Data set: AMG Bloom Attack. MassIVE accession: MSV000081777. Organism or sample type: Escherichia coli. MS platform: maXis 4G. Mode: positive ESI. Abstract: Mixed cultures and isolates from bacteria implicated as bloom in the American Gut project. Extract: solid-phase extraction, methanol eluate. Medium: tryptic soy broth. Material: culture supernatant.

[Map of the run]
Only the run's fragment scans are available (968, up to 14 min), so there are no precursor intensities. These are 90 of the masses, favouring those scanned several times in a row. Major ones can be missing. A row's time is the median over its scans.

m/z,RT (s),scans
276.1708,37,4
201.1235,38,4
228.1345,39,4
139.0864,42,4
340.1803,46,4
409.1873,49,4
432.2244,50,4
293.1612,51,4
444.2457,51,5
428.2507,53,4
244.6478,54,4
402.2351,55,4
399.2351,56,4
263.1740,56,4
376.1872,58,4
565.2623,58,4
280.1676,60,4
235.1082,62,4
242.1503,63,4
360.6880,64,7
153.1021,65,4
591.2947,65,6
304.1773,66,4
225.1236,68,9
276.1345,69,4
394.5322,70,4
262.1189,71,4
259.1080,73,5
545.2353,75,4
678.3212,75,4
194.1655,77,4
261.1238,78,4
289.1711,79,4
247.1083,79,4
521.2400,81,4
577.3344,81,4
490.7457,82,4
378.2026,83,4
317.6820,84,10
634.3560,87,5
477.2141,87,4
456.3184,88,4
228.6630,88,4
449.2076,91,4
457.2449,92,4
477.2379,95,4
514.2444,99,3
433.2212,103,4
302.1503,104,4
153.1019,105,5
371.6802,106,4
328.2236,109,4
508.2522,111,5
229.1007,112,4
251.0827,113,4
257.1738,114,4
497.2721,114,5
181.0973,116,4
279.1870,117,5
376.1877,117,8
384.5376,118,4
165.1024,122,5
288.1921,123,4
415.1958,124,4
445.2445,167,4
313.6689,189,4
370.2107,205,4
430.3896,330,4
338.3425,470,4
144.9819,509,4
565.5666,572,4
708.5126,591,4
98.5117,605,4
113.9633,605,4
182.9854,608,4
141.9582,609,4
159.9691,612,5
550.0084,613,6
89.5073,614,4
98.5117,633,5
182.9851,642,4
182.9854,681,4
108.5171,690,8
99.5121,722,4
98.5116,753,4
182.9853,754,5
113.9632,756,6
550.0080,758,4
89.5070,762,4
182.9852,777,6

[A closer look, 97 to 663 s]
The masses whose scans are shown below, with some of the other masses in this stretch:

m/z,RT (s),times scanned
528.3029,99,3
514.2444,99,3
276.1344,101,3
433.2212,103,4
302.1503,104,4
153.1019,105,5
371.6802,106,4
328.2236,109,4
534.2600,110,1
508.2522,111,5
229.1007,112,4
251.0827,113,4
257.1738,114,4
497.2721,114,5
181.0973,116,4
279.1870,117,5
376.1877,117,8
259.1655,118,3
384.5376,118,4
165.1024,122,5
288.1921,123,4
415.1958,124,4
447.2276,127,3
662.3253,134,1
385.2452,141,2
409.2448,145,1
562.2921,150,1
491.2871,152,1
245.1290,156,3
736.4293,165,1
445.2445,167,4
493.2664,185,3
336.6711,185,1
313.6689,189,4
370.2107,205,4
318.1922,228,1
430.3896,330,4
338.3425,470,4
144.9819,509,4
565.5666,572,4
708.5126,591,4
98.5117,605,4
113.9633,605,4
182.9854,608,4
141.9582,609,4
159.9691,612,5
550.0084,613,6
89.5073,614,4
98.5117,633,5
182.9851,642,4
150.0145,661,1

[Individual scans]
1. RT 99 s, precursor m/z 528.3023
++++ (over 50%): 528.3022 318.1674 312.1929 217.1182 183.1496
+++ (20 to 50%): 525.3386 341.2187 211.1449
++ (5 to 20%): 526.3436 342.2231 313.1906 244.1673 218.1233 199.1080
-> Likely formula C24H41N5O8 ([M+H]+, ion C24H42N5O8+). Confidence 0.98.
Peaks:
  528.3022 precursor
  312.1929 C15H26N3O4+
  217.1182 C9H17N2O4+
  211.1449 C11H19N2O2+
  199.1080 C9H15N2O3+
  183.1496 C10H19N2O+
Ranked candidates for C24H41N5O8 [M+H]+:
  CCC(C)C(NC(=O)C1CCCN1)C(=O)NC(C(=O)N1CCCC1C(=O)NC(C(=O)O)C(C)O)C(C)O (in silico) 8%
  CC(C)CC(NC(=O)C1CCCN1)C(=O)NC(C(=O)N1CCCC1C(=O)NC(C(=O)O)C(C)O)C(C)O (in silico) 5%
  not listed 87%

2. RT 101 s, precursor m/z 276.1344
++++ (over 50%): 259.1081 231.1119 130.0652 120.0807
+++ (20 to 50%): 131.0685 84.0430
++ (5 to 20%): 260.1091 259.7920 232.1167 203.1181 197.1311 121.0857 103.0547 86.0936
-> Ion formula C14H18N3O3+; adduct and structure open. Confidence 1.00.
Peaks:
  259.1081 C14H15N2O3+ (NH3 lost)
  231.1119 C13H15N2O2+ (CH3NO lost)
  203.1181 C12H15N2O+ (C2H3NO2 lost)
  130.0652 C9H8N+
  120.0807 C8H10N+
  103.0547 C8H7+
  84.0430 C4H6NO+

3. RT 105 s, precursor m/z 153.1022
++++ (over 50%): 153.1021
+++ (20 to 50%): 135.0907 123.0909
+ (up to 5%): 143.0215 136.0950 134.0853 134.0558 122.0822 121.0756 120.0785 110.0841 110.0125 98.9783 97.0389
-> Likely formula C8H12N2O ([M+H]+, ion C8H13N2O+). Confidence 0.92.
Peaks:
  153.1021 precursor
  135.0907 C8H11N2+ (H2O lost)
  123.0909 C7H11N2+ (CH2O lost)
  121.0756 C7H9N2+ (CH4O lost)
  97.0389 C4H5N2O+ (C4H8 lost)

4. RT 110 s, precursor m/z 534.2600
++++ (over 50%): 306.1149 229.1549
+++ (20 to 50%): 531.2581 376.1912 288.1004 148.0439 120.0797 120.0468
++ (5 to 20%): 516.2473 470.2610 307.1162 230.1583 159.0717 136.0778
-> Likely formula C22H39N5O8S ([M+H]+, ion C22H40N5O8S+). Confidence 0.93. Class: Polypeptides.
Peaks:
  516.2473 C22H38N5O7S+ (H2O lost)
  306.1149 C12H20NO8+
  229.1549 C11H21N2O3+
  148.0439 C5H10NO2S+
  136.0778 C5H14NOS+
  120.0797 C8H10N+
  120.0468 C4H10NOS+

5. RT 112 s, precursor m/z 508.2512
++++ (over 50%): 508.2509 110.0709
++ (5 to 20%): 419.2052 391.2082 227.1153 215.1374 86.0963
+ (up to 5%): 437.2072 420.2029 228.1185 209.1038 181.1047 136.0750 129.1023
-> Likely formula C22H33N7O7 ([M+H]+, ion C22H34N7O7+). Confidence 0.91. Class: Polypeptides.
Peaks:
  508.2509 precursor
  391.2082 C18H27N6O4+
  215.1374 C10H19N2O3+
  209.1038 C9H13N4O2+
  136.0750 C8H10NO+
  129.1023 C6H13N2O+
  110.0709 C5H8N3+
  86.0963 C5H12N+
Ranked candidates for C22H33N7O7 [M+H]+:
  CCC(C)C(NC(=O)CNC(=O)C1CCC(=O)N1)C(=O)NC(Cc1cnc[nH]1)C(=O)NC(C)C(=O)O (in silico) 21%
  not listed 79%

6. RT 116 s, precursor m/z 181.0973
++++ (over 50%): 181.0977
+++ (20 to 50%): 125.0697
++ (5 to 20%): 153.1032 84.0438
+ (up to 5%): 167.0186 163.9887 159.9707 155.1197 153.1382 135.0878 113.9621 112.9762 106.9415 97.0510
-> Ion formula C9H13N2O2+; adduct and structure open. Confidence 0.95.
Peaks:
  181.0977 precursor
  153.1032 C8H13N2O+ (CO lost)
  125.0697 C6H9N2O+ (C3H4O lost)
  84.0438 C4H6NO+ (C5H7NO lost)

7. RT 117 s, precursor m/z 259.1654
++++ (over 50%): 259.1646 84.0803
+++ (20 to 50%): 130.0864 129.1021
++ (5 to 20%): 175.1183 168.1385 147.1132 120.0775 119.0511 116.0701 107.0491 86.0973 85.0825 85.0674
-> Tentative composition C12H23N2O4+. Confidence 0.74.
Peaks:
  259.1646 precursor
  168.1385 C10H18NO+ (C2H5NO3 lost)
  147.1132 C6H15N2O2+
  130.0864 C6H12NO2+
  129.1021 C6H13N2O+
  116.0701 C5H10NO2+
  107.0491 C7H7O+
  86.0973 C5H12N+
  84.0803 C5H10N+

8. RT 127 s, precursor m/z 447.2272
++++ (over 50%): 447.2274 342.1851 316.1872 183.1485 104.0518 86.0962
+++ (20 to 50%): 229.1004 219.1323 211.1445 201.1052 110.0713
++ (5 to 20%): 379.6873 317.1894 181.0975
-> Likely formula C19H34N4O6S ([M+H]+, ion C19H35N4O6S+). Confidence 0.99.
Peaks:
  447.2274 precursor
  342.1851 C16H28N3O3S+
  316.1872 C14H26N3O5+
  219.1323 C9H19N2O4+
  211.1445 C11H19N2O2+
  201.1052 C9H17N2OS+
  183.1485 C10H19N2O+
  181.0975 C9H13N2O2+
  110.0713 C5H8N3+
  104.0518 C4H10NS+
  86.0962 C5H12N+
Ranked candidates for C19H34N4O6S [M+H]+:
  CSCCC(N)C(=O)N1CCCC1C(=O)NC(CC(C)C)C(=O)NC(CO)C(=O)O (in silico) 8%
  CCC(C)C(NC(=O)C1CCCN1C(=O)C(N)CCSC)C(=O)NC(CO)C(=O)O (in silico) 7%
  not listed 85%

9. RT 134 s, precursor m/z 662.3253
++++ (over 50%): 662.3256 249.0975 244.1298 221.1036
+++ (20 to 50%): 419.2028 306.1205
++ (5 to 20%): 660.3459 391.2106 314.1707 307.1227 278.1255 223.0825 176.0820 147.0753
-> Likely formula C29H43N9O9 ([M+H]+, ion C29H44N9O9+). Confidence 0.93.
Peaks:
  662.3256 precursor
  176.0820 C9H10N3O+
  147.0753 C5H11N2O3+
Ranked candidates for C29H43N9O9 [M+H]+:
  CCC(C)C(NC(=O)CNC(=O)C(Cc1cnc[nH]1)NC(=O)C1CCC(=O)N1)C(=O)N1CCCC1C(=O)NC(CCC(N)=O)C(=O)O (in silico) 8%
  CC(C)CC(NC(=O)CNC(=O)C(Cc1cnc[nH]1)NC(=O)C1CCC(=O)N1)C(=O)N1CCCC1C(=O)NC(CCC(N)=O)C(=O)O (in silico) 3%
  not listed 89%

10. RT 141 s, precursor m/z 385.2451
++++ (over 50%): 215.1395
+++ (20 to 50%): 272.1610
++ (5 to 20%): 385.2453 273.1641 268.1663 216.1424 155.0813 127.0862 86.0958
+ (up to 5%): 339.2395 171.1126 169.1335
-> Likely formula C18H32N4O5 ([M+H]+, ion C18H33N4O5+). Confidence 0.99.
Peaks:
  385.2453 precursor
  339.2395 C17H31N4O3+ (CH2O2 lost)
  268.1663 C13H22N3O3+
  215.1395 C10H19N2O3+
  169.1335 C9H17N2O+
  155.0813 C7H11N2O2+
  127.0862 C6H11N2O+
  86.0958 C5H12N+
Ranked candidates for C18H32N4O5 [M+H]+:
  CCC(C)C(N)C(=O)NCC(=O)N1CCCC1C(=O)NC(C(=O)O)C(C)C (in silico) 11%
  CC(C)CC(N)C(=O)NCC(=O)N1CCCC1C(=O)NC(C(=O)O)C(C)C (in silico) 11%
  not listed 78%

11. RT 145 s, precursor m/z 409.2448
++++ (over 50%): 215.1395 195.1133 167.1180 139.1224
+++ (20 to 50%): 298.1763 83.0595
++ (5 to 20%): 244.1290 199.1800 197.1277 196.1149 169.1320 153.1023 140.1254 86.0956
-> Likely formula C20H32N4O5 ([M+H]+, ion C20H33N4O5+). Confidence 0.97.
Peaks:
  244.1290 C10H18N3O4+
  215.1395 C10H19N2O3+
  199.1800 C11H23N2O+
  197.1277 C10H17N2O2+
  195.1133 C10H15N2O2+
  169.1320 C9H17N2O+
  167.1180 C9H15N2O+
  153.1023 C8H13N2O+
  139.1224 C8H15N2+
  86.0956 C5H12N+
  83.0595 C4H7N2+
Ranked candidates for C20H32N4O5 [M+H]+:
  CC(C)C(NC(=O)C1CCCN1C(=O)C1CCCN1C(=O)C1CCCN1)C(=O)O (in silico) 7%
  CC(C)C(NC(=O)C1CCCN1C(=O)C1CCCN1)C(=O)N1CCCC1C(=O)O (in silico) 5%
  not listed 88%

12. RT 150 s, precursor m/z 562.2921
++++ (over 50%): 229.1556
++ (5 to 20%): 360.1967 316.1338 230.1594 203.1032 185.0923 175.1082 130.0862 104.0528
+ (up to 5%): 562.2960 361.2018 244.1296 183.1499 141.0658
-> Likely formula C24H43N5O8S ([M+H]+, ion C24H44N5O8S+). Confidence 0.91.
Peaks:
  316.1338 C13H22N3O4S+
  229.1556 C11H21N2O3+
  203.1032 C8H15N2O4+
  185.0923 C8H13N2O3+
  175.1082 C7H15N2O3+
  130.0862 C6H12NO2+
  104.0528 C4H10NS+

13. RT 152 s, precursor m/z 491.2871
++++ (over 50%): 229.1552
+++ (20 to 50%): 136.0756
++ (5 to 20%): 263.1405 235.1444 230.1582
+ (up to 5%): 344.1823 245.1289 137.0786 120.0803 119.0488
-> Likely formula C25H38N4O6 ([M+H]+, ion C25H39N4O6+). Confidence 0.98.
Peaks:
  245.1289 C14H17N2O2+
  235.1444 C13H19N2O2+
  229.1552 C11H21N2O3+
  136.0756 C8H10NO+
Ranked candidates for C25H38N4O6 [M+H]+:
  tyrosyl-l-valyl-l-prolyl-l-leucine, CC(C)CC(NC(=O)C1CCCN1C(=O)C(NC(=O)C(N)Cc1ccc(O)cc1)C(C)C)C(=O)O 46%
  CCC(C)C(NC(=O)C1CCCN1C(=O)C(NC(=O)C(N)Cc1ccc(O)cc1)C(C)C)C(=O)O (in silico) 9%
  not listed 45%

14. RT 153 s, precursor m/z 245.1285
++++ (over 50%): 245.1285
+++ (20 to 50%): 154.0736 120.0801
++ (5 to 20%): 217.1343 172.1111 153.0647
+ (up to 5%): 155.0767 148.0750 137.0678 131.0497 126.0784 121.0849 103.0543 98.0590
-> Ion formula C14H17N2O2+; adduct and structure open. Confidence 1.00.
Peaks:
  245.1285 precursor
  217.1343 C13H17N2O+ (CO lost)
  172.1111 C12H14N+ (C2H3NO2 lost)
  153.0647 C7H9N2O2+ (C7H8 lost)
  148.0750 C9H10NO+ (C5H7NO lost)
  131.0497 C9H7O+
  120.0801 C8H10N+
  103.0543 C8H7+
  98.0590 C5H8NO+

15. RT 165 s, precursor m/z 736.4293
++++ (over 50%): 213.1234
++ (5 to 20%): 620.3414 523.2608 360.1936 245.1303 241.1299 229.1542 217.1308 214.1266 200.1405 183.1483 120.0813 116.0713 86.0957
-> Low-mass fragments fit 120.0813 C8H10N+, 116.0713 C5H10NO2+, 86.0957 C5H12N+. No formula scored well. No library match.

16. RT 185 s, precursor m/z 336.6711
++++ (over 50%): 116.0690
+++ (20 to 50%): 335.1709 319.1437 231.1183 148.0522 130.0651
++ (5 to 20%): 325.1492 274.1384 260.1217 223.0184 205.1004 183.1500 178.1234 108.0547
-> Low-mass fragments fit 130.0651 C9H8N+, 116.0690 C5H10NO2+. No formula scored well. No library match.

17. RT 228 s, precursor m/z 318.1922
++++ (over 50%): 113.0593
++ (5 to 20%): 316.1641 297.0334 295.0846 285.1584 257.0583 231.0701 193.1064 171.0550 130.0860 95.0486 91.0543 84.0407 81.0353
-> Tentative composition C15H28NO6+. A better scan would help confirm this. Confidence 0.83.
Peaks:
  193.1064 C8H17O5+
  130.0860 C6H12NO2+
  113.0593 C6H9O2+
  95.0486 C6H7O+
  91.0543 C7H7+

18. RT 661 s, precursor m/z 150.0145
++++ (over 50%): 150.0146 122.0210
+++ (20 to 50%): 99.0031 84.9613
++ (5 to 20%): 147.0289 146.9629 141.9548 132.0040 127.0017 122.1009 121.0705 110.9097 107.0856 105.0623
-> Mass differences fit H2O to 132.0040. No formula scored well. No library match.

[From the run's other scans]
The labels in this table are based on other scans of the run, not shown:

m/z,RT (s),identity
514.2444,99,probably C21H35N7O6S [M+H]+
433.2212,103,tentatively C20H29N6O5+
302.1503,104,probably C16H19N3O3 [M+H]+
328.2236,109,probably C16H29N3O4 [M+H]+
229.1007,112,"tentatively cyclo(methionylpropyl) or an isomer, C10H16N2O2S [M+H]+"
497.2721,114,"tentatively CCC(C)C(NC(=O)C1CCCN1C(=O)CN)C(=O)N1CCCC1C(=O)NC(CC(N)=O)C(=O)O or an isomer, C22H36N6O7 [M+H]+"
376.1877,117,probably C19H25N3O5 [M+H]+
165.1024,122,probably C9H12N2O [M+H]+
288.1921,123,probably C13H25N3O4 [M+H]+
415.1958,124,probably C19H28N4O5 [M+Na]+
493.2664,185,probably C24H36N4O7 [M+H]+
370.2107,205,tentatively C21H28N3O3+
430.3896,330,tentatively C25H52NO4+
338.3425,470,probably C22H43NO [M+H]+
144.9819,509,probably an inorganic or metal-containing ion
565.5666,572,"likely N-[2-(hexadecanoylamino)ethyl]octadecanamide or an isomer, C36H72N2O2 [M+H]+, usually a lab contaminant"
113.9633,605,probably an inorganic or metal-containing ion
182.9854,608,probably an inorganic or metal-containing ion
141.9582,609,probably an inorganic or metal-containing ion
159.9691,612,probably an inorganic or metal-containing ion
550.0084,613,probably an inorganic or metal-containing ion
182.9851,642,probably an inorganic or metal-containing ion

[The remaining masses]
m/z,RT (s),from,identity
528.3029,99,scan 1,probably C24H41N5O8 [M+H]+
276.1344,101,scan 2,C14H18N3O3+
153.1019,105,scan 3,probably C8H12N2O [M+H]+
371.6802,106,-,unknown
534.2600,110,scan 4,probably C22H39N5O8S [M+H]+
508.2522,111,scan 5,probably C22H33N7O7 [M+H]+
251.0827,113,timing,probably [M+Na]+ of the molecule that gives 229.1007 (tentatively cyclo(methionylpropyl) or an isomer)
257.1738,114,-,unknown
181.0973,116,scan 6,C9H13N2O2+
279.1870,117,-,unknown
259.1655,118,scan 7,tentatively C12H23N2O4+
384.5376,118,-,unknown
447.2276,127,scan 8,probably C19H34N4O6S [M+H]+
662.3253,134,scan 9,probably C29H43N9O9 [M+H]+
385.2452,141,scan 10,probably C18H32N4O5 [M+H]+
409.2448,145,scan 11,probably C20H32N4O5 [M+H]+
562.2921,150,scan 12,probably C24H43N5O8S [M+H]+
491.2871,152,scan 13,probably C25H38N4O6 [M+H]+
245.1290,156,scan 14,C14H17N2O2+
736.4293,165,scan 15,unknown
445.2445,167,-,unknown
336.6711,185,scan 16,unknown
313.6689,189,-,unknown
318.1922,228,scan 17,tentatively C15H28NO6+
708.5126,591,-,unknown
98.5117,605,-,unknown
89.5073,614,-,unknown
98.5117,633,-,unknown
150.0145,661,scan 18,unknown

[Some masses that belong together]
- At 112 s, 2 masses probably come from one molecule, tentatively cyclo(methionylpropyl) or an isomer (C10H16N2O2S): 229.1007 [M+H]+ and 251.0827 [M+Na]+.